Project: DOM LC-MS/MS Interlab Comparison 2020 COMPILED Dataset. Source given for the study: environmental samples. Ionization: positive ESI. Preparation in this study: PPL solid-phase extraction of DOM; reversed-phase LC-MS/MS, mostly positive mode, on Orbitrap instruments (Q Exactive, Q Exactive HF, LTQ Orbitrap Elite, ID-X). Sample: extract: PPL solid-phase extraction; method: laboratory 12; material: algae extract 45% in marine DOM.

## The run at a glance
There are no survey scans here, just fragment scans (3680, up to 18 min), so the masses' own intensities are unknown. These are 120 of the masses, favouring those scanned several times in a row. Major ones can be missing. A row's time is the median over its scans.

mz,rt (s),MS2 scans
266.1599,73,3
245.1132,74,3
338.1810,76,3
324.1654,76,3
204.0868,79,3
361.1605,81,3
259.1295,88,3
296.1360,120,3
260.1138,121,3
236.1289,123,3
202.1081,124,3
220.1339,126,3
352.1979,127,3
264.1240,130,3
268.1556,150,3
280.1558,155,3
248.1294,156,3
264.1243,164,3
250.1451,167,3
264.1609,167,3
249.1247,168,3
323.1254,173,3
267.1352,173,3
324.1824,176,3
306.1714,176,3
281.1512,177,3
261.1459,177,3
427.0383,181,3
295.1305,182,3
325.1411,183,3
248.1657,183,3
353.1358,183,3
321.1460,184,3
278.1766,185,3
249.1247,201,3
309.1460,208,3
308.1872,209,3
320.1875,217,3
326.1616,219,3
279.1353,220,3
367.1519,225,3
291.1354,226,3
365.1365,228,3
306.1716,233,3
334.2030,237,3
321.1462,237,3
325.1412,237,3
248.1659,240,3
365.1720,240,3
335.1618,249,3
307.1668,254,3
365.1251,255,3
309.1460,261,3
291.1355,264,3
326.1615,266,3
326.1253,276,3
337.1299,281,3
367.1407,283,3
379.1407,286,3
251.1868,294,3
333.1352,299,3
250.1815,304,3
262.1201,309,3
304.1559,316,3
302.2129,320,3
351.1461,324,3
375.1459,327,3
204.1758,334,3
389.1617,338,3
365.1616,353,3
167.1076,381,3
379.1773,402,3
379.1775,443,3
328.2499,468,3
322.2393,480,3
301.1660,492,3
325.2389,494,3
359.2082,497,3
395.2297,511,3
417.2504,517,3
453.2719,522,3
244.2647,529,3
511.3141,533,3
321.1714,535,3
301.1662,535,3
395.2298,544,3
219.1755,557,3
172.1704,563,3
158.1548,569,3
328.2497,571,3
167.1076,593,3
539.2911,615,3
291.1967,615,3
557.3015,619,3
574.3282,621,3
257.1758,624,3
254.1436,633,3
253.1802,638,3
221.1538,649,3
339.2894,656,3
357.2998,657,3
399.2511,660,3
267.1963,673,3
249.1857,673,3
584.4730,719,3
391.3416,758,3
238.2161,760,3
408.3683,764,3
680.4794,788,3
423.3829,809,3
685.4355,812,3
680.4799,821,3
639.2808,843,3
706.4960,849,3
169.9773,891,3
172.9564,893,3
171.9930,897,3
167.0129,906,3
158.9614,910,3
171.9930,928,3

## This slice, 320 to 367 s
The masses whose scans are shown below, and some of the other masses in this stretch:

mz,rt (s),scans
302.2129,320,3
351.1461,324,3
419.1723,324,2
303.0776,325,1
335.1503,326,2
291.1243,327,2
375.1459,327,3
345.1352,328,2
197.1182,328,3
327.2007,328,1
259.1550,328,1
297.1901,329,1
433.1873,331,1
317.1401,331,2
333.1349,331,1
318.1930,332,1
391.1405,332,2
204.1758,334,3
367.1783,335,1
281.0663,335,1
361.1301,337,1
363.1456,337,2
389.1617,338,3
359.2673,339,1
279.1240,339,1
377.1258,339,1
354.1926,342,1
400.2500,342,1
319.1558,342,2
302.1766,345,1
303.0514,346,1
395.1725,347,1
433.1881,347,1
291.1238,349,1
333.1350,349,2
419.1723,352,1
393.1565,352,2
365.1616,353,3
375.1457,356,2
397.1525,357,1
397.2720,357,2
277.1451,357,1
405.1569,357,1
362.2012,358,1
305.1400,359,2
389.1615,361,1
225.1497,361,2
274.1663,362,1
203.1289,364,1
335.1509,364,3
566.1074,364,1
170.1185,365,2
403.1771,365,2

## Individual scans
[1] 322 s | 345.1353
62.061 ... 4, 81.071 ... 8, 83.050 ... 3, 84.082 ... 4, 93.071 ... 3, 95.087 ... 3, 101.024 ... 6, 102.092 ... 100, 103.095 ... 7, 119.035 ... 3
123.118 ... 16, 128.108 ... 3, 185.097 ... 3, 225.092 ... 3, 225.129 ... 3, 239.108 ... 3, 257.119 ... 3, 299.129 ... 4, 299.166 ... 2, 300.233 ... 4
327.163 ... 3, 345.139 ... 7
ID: Best ion formula, uncertain: C19H21O6+. This scan alone may not settle the call. Much of the strong signal is not assigned to this ion.

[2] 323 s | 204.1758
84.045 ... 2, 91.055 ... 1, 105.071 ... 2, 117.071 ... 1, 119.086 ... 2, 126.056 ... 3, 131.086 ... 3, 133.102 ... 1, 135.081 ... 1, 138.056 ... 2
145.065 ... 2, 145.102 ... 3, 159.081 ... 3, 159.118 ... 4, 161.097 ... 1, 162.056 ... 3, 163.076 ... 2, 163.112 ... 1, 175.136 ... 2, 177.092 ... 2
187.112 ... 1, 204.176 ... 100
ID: The ion is C14H22N+.

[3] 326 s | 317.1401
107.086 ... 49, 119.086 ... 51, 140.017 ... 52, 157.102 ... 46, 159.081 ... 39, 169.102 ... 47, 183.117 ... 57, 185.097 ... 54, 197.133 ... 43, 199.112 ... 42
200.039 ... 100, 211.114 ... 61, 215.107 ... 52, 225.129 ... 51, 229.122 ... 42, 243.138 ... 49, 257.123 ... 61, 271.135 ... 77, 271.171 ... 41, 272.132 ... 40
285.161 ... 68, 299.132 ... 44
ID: The ion is C18H21O5+. Estimated probability 0.99.
Peaks:
  107.086 = C8H11+
  119.086 = C9H11+
  157.102 = C12H13+
  159.081 = C11H11O+
  169.102 = C13H13+
  183.117 = C14H15+
  185.097 = C13H13O+
  197.133 = C15H17+
  199.112 = C14H15O+
  211.114 = C15H15O+
  215.107 = C14H15O2+
  225.129 = C16H17O+ (loss of C2H4O4)
  271.135 = C17H19O3+ (loss of CH2O2)

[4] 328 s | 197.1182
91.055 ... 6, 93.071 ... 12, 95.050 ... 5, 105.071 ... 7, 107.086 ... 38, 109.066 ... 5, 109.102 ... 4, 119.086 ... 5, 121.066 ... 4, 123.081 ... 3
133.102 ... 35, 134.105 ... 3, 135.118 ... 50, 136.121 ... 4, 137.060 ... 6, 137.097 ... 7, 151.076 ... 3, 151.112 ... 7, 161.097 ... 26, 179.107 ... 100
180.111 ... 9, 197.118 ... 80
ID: [M+H]+, C11H16O3, CC1(C)CC(O)CC2(C)OC(=O)C=C12, Loliolide [level 2]. Compound class: Organoheterocyclic compounds > Benzofurans.
Peaks:
  91.055 = C7H7+
  93.071 = C7H9+
  95.050 = C6H7O+
  105.071 = C8H9+ (loss of C3H8O3)
  107.086 = C8H11+ (loss of C3H6O3)
  109.066 = C7H9O+ (loss of C4H8O2)
  109.102 = C8H13+ (loss of C3H4O3)
  119.086 = C9H11+ (loss of C2H6O3)
  121.066 = C8H9O+ (loss of C3H8O2)
  135.118 = C10H15+ (loss of CH2O3)
  137.060 = C8H9O2+ (loss of C3H8O)
  137.097 = C9H13O+ (loss of C2H4O2)
  151.076 = C9H11O2+ (loss of C2H6O)
  151.112 = C10H15O+ (loss of CH2O2)
  161.097 = C11H13O+ (loss of 2 H2O)
  179.107 = C11H15O2+ (loss of H2O)
  197.118 = C11H17O3+ precursor

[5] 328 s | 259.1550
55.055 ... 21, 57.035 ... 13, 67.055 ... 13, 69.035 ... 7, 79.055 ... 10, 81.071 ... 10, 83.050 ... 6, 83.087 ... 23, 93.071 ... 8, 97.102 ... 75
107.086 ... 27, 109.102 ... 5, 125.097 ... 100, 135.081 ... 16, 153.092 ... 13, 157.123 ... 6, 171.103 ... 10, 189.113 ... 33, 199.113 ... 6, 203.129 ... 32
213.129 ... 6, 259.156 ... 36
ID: Ion C13H23O5+, likely [M+H]+ of C13H22O5; structure open. Estimated probability 0.86.
Peaks:
  55.055 = C4H7+
  57.035 = C3H5O+
  67.055 = C5H7+
  69.035 = C4H5O+
  79.055 = C6H7+
  81.071 = C6H9+
  83.050 = C5H7O+
  83.087 = C6H11+
  93.071 = C7H9+
  97.102 = C7H13+
  107.086 = C8H11+
  109.102 = C8H13+
  125.097 = C8H13O+
  153.092 = C9H13O2+
  157.123 = C9H17O2+
  171.103 = C9H15O3+ (loss of C4H8O2)
  189.113 = C9H17O4+ (loss of C4H6O)
  203.129 = C10H19O4+ (loss of C3H4O)
  259.156 = C13H23O5+ precursor
Possible structures for C13H22O5 [M+H]+ (probability):
  COC(=O)CCCCCCCC(=O)OCC1CO1 (in silico) (5%)
  9-[(3-methyloxiran-2-yl)methoxy]-9-oxononanoic acid, CC1OC1COC(=O)CCCCCCCC(=O)O (4%)
  10-(oxiran-2-ylmethoxy)-10-oxodecanoic acid, O=C(O)CCCCCCCCC(=O)OCC1CO1 (3%)
  other (88%)

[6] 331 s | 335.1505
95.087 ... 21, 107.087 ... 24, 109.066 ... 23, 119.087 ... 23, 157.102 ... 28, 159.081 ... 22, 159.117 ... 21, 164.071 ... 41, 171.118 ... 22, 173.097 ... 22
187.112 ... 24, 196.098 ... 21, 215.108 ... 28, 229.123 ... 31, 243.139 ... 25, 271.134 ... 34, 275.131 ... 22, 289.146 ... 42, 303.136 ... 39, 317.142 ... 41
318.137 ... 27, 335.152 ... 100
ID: Ion C18H23O6+, likely [M+H]+ of C18H22O6; structure open. Estimated probability 0.82.
Peaks:
  95.087 = C7H11+
  107.087 = C8H11+
  109.066 = C7H9O+
  119.087 = C9H11+
  157.102 = C12H13+
  159.081 = C11H11O+
  159.117 = C12H15+
  171.118 = C13H15+
  173.097 = C12H13O+
  187.112 = C13H15O+
  215.108 = C14H15O2+
  229.123 = C15H17O2+
  243.139 = C16H19O2+ (loss of C2H4O4)
  271.134 = C17H19O3+ (loss of CH2O2 + H2O)
  275.131 = C16H19O4+ (loss of C2H4O2)
  289.146 = C17H21O4+ (loss of CH2O2)
  317.142 = C18H21O5+ (loss of H2O)
  335.152 = C18H23O6+ precursor

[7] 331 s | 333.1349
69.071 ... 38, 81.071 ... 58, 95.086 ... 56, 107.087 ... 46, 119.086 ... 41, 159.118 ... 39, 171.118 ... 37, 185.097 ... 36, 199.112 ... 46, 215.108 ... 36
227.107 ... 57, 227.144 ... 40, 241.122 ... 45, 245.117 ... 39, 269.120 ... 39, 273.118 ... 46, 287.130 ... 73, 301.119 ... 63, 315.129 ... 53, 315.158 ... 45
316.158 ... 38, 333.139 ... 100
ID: Ion C18H21O6+, likely [M+H]+ of C18H20O6; structure open. Estimated probability 0.91.
Peaks:
  69.071 = C5H9+
  81.071 = C6H9+
  95.086 = C7H11+
  107.087 = C8H11+
  119.086 = C9H11+
  159.118 = C12H15+
  171.118 = C13H15+
  185.097 = C13H13O+
  199.112 = C14H15O+
  215.108 = C14H15O2+
  227.107 = C15H15O2+
  227.144 = C16H19O+
  241.122 = C16H17O2+ (loss of C2H4O4)
  245.117 = C15H17O3+ (loss of C3H4O3)
  287.130 = C17H19O4+ (loss of CH2O2)
  333.139 = C18H21O6+ precursor

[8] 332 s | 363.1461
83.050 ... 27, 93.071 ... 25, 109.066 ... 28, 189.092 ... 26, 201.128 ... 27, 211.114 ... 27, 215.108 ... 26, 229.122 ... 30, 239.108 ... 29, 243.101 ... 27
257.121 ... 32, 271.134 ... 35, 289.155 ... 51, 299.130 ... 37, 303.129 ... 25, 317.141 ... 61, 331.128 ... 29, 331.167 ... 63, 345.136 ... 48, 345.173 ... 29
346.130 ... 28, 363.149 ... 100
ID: Ion C19H23O7+, likely [M+H]+ of C19H22O7; structure open. Estimated probability 0.99.
Peaks:
  83.050 = C5H7O+
  93.071 = C7H9+
  109.066 = C7H9O+
  189.092 = C12H13O2+
  201.128 = C14H17O+
  211.114 = C15H15O+
  215.108 = C14H15O2+
  239.108 = C16H15O2+
  271.134 = C17H19O3+ (loss of C2H4O4)
  299.130 = C18H19O4+ (loss of CH2O2 + H2O)
  317.141 = C18H21O5+ (loss of CH2O2)
  345.136 = C19H21O6+ (loss of H2O)
  363.149 = C19H23O7+ precursor

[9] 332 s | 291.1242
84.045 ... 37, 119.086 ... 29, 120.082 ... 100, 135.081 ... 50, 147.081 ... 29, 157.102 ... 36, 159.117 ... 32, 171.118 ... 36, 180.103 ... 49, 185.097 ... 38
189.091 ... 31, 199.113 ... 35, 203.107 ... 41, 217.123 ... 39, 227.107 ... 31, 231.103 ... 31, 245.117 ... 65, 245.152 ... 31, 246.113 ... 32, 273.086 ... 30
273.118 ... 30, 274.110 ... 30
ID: Neutral losses: C2H4O2 to 231.103, CH2O2 + H2O to 227.107, C2H2O3 to 217.123. By mass alone: 171.118 C13H15+, 159.117 C12H15+, 157.102 C12H13+, 120.082 C8H10N+, 119.086 C9H11+, 84.045 C4H6NO+.

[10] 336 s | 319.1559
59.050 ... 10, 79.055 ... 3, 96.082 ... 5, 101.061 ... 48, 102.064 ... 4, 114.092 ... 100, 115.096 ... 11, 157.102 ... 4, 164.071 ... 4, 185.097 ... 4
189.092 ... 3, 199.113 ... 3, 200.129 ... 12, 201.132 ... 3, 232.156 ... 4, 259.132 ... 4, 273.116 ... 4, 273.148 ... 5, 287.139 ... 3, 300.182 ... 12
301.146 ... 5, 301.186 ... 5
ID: The ion is C18H23O5+. This scan alone may not settle the call. Much of the strong signal is not assigned to this ion.

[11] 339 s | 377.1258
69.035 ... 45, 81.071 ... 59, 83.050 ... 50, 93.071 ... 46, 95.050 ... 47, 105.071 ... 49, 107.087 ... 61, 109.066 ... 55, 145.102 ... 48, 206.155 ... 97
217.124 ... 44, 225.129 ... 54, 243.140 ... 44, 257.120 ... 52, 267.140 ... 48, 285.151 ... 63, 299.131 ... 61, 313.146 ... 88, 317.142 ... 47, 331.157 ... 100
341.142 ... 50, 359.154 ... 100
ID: Best ion formula, uncertain: C19H21O8+. May be an in-source fragment. Estimated probability 0.80.
Peaks:
  69.035 = C4H5O+
  81.071 = C6H9+
  83.050 = C5H7O+
  93.071 = C7H9+
  95.050 = C6H7O+
  105.071 = C8H9+
  107.087 = C8H11+
  109.066 = C7H9O+
  145.102 = C11H13+
  217.124 = C14H17O2+
  225.129 = C16H17O+
  243.140 = C16H19O2+
  257.120 = C16H17O3+

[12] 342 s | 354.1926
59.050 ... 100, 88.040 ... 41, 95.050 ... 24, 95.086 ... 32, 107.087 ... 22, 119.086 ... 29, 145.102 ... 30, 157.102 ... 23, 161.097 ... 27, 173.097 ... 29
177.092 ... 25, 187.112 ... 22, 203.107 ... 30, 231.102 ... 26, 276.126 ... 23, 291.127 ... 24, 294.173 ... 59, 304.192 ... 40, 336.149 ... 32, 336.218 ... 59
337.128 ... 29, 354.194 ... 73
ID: Best ion formula, uncertain: C18H28NO6+. Estimated probability 0.72.
Peaks:
  59.050 = C3H7O+
  95.050 = C6H7O+
  95.086 = C7H11+
  107.087 = C8H11+
  119.086 = C9H11+
  145.102 = C11H13+
  157.102 = C12H13+
  161.097 = C11H13O+
  173.097 = C12H13O+
  177.092 = C11H13O2+
  203.107 = C13H15O2+
  276.126 = C15H18NO4+
  294.173 = C16H24NO4+ (loss of C2H4O2)
  354.194 = C18H28NO6+ precursor

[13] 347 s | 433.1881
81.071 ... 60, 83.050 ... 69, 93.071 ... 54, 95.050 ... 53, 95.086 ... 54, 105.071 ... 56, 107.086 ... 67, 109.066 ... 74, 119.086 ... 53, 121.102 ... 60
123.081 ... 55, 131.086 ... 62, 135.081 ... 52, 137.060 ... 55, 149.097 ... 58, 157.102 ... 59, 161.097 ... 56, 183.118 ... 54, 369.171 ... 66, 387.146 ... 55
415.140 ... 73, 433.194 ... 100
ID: Ion C23H29O8+, likely [M+H]+ of C23H28O8; structure open. Estimated probability 0.90.
Peaks:
  81.071 = C6H9+
  83.050 = C5H7O+
  93.071 = C7H9+
  95.050 = C6H7O+
  95.086 = C7H11+
  105.071 = C8H9+
  107.086 = C8H11+
  109.066 = C7H9O+
  119.086 = C9H11+
  131.086 = C10H11+
  137.060 = C8H9O2+
  149.097 = C10H13O+
  157.102 = C12H13+
  161.097 = C11H13O+
  183.118 = C14H15+
  369.171 = C22H25O5+ (loss of CH2O2 + H2O)
  387.146 = C21H23O7+ (loss of C2H6O)

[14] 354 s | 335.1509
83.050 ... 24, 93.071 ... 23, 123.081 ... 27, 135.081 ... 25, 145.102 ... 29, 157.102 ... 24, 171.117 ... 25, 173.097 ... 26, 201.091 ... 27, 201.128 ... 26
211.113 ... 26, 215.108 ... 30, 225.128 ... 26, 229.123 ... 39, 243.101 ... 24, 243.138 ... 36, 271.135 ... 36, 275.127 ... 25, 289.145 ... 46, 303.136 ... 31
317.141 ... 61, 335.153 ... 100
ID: The ion is C18H23O6+. Estimated probability 0.99.
Peaks:
  83.050 = C5H7O+
  93.071 = C7H9+
  145.102 = C11H13+
  157.102 = C12H13+
  171.117 = C13H15+
  173.097 = C12H13O+
  201.091 = C13H13O2+
  201.128 = C14H17O+
  211.113 = C15H15O+
  215.108 = C14H15O2+
  225.128 = C16H17O+
  229.123 = C15H17O2+
  243.138 = C16H19O2+ (loss of C2H4O4)
  271.135 = C17H19O3+ (loss of CH2O2 + H2O)
  289.145 = C17H21O4+ (loss of CH2O2)
  317.141 = C18H21O5+ (loss of H2O)
  335.153 = C18H23O6+ precursor

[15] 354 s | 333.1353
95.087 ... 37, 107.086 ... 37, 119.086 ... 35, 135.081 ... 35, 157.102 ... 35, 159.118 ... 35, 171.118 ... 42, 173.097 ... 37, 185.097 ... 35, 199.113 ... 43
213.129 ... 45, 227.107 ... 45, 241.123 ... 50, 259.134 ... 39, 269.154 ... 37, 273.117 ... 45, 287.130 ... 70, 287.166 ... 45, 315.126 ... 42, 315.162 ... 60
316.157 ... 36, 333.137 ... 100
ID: The ion is C18H21O6+. Estimated probability 1.00.
Peaks:
  95.087 = C7H11+
  107.086 = C8H11+
  119.086 = C9H11+
  157.102 = C12H13+
  159.118 = C12H15+
  171.118 = C13H15+
  173.097 = C12H13O+
  185.097 = C13H13O+
  199.113 = C14H15O+
  213.129 = C15H17O+
  227.107 = C15H15O2+
  241.123 = C16H17O2+ (loss of C2H4O4)
  259.134 = C16H19O3+ (loss of C2H2O3)
  287.130 = C17H19O4+ (loss of CH2O2)
  315.126 = C18H19O5+ (loss of H2O)
  333.137 = C18H21O6+ precursor

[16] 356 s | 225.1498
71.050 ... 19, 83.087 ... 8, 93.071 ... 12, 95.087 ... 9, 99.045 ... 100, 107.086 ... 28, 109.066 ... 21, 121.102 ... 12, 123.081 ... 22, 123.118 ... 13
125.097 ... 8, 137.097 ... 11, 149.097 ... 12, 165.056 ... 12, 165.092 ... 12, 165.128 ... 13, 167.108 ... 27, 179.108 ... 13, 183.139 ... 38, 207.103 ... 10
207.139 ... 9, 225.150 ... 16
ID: The ion is C13H21O3+. Estimated probability 1.00.
Peaks:
  71.050 = C4H7O+
  83.087 = C6H11+
  93.071 = C7H9+
  95.087 = C7H11+
  99.045 = C5H7O2+
  107.086 = C8H11+
  109.066 = C7H9O+
  123.118 = C9H15+
  125.097 = C8H13O+
  137.097 = C9H13O+ (loss of C4H8O2)
  149.097 = C10H13O+ (loss of C3H8O2)
  165.092 = C10H13O2+ (loss of C3H8O)
  165.128 = C11H17O+ (loss of C2H4O2)
  167.108 = C10H15O2+ (loss of C3H6O)
  179.108 = C11H15O2+ (loss of C2H6O)
  183.139 = C11H19O2+ (loss of C2H2O)
  207.139 = C13H19O2+ (loss of H2O)
  225.150 = C13H21O3+ precursor

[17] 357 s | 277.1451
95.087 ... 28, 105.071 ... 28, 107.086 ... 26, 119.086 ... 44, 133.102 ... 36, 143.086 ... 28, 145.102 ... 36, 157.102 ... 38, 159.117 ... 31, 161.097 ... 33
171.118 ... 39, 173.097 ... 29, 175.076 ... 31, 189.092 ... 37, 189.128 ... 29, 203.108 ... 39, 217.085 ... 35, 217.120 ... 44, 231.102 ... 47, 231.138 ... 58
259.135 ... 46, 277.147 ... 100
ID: The ion is C16H21O4+. Estimated probability 0.99.
Peaks:
  95.087 = C7H11+
  105.071 = C8H9+
  107.086 = C8H11+
  119.086 = C9H11+
  143.086 = C11H11+
  145.102 = C11H13+
  157.102 = C12H13+
  159.117 = C12H15+
  161.097 = C11H13O+
  171.118 = C13H15+
  173.097 = C12H13O+
  175.076 = C11H11O2+
  189.092 = C12H13O2+ (loss of C4H8O2)
  189.128 = C13H17O+ (loss of C3H4O3)
  203.108 = C13H15O2+ (loss of C3H6O2)
  231.102 = C14H15O3+ (loss of C2H6O)
  231.138 = C15H19O2+ (loss of CH2O2)
  259.135 = C16H19O3+ (loss of H2O)
  277.147 = C16H21O4+ precursor

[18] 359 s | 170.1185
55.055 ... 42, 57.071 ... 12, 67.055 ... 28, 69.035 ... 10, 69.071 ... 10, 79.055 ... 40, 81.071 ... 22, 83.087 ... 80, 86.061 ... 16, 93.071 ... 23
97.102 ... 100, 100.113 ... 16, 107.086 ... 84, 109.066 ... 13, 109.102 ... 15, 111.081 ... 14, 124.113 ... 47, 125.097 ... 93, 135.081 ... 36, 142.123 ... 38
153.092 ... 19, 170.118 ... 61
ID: The ion is C9H16NO2+. Estimated probability 1.00.
Peaks:
  55.055 = C4H7+
  57.071 = C4H9+
  67.055 = C5H7+
  69.035 = C4H5O+
  69.071 = C5H9+
  79.055 = C6H7+ (loss of C3H9NO2)
  81.071 = C6H9+ (loss of C3H7NO2)
  83.087 = C6H11+ (loss of C3H5NO2)
  86.061 = C4H8NO+ (loss of C5H8O)
  93.071 = C7H9+ (loss of C2H7NO2)
  97.102 = C7H13+ (loss of C2H3NO2)
  100.113 = C6H14N+ (loss of C3H2O2)
  107.086 = C8H11+ (loss of CH5NO2)
  109.066 = C7H9O+ (loss of C2H7NO)
  109.102 = C8H13+ (loss of CH3NO2)
  111.081 = C7H11O+ (loss of C2H5NO)
  124.113 = C8H14N+ (loss of CH2O2)
  125.097 = C8H13O+ (loss of CH3NO)
  142.123 = C8H16NO+ (loss of CO)
  153.092 = C9H13O2+ (loss of NH3)
  170.118 = C9H16NO2+ precursor

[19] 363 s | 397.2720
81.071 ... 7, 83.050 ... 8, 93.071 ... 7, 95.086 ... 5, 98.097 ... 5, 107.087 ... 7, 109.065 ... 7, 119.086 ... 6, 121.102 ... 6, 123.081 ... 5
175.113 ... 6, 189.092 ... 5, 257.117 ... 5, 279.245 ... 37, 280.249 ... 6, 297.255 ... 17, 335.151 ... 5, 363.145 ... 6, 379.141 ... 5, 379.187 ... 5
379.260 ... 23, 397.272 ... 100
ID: Best ion formula, uncertain: C21H37N2O5+. Estimated probability 0.54.
Peaks:
  81.071 = C6H9+
  83.050 = C5H7O+
  93.071 = C7H9+
  95.086 = C7H11+
  98.097 = C6H12N+
  107.087 = C8H11+
  109.065 = C7H9O+
  119.086 = C9H11+
  175.113 = C12H15O+
  189.092 = C12H13O2+
  279.245 = C17H31N2O+
  297.255 = C17H33N2O2+
  379.260 = C21H35N2O4+ (loss of H2O)
  397.272 = C21H37N2O5+ precursor

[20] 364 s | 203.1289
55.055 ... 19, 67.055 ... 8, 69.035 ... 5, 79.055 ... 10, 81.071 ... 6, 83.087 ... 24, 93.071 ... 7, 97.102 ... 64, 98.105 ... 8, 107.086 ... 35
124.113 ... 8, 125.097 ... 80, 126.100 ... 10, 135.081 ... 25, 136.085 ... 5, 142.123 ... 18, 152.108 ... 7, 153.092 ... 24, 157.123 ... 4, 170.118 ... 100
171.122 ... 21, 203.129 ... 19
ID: The ion is C10H19O4+. Estimated probability 1.00.
Peaks:
  55.055 = C4H7+
  67.055 = C5H7+
  69.035 = C4H5O+
  79.055 = C6H7+
  81.071 = C6H9+
  83.087 = C6H11+
  93.071 = C7H9+
  97.102 = C7H13+
  107.086 = C8H11+
  125.097 = C8H13O+ (loss of C2H6O3)
  153.092 = C9H13O2+
  157.123 = C9H17O2+ (loss of CH2O2)
  203.129 = C10H19O4+ precursor

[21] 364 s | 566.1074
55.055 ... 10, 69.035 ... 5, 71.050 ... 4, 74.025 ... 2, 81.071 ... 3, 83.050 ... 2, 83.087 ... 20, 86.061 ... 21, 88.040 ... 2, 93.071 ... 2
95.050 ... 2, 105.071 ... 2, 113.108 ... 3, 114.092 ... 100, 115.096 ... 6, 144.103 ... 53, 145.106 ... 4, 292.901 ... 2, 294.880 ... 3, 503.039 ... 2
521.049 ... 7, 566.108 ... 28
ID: By mass alone: 114.092 C6H12NO+, 86.061 C4H8NO+, 83.087 C6H11+, 55.055 C4H7+.

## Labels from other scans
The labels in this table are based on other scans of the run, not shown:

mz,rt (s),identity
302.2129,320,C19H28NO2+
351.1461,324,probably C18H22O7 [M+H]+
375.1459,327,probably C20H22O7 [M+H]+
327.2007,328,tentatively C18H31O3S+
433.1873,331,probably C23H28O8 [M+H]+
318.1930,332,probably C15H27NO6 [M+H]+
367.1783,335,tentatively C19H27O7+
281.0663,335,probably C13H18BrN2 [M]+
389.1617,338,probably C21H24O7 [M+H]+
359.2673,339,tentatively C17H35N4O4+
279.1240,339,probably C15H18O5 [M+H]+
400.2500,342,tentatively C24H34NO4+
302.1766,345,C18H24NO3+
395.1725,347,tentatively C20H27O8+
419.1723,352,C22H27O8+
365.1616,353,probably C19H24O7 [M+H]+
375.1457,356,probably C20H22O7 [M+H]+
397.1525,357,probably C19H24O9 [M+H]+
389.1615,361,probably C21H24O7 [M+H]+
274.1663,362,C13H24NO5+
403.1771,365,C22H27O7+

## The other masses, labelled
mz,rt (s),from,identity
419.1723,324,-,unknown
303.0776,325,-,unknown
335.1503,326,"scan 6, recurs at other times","probably C18H22O6 [M+H]+ (perhaps background, or a peak's tail)"
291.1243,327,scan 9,unknown
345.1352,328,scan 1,tentatively C19H21O6+ (the spectrum may be mixed)
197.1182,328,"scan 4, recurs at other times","putatively Loliolide, C11H16O3 [M+H]+ (perhaps background, or a peak's tail)"
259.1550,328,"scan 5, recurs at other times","probably C13H22O5 [M+H]+ (perhaps background, or a peak's tail)"
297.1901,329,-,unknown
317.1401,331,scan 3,C18H21O5+
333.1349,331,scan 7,probably C18H20O6 [M+H]+
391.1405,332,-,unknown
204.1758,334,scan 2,probably C14H22N+
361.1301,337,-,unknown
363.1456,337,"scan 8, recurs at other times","probably C19H22O7 [M+H]+ (perhaps background, or a peak's tail)"
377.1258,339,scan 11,tentatively C19H21O8+
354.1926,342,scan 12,tentatively C18H28NO6+
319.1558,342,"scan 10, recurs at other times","probably C18H23O5+ (the spectrum may be mixed) (perhaps background, or a peak's tail)"
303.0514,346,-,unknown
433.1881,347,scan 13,probably C23H28O8 [M+H]+
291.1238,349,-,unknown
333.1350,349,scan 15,C18H21O6+
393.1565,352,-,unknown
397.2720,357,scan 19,tentatively C21H37N2O5+
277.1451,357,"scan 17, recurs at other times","C16H21O4+ (perhaps background, or a peak's tail)"
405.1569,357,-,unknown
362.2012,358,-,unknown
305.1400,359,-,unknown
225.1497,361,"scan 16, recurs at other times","C13H21O3+ (perhaps background, or a peak's tail)"
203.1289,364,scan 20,C10H19O4+
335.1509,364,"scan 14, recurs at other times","C18H23O6+ (perhaps background, or a peak's tail)"
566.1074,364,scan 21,unknown
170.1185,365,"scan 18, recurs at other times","C9H16NO2+ (perhaps background, or a peak's tail)"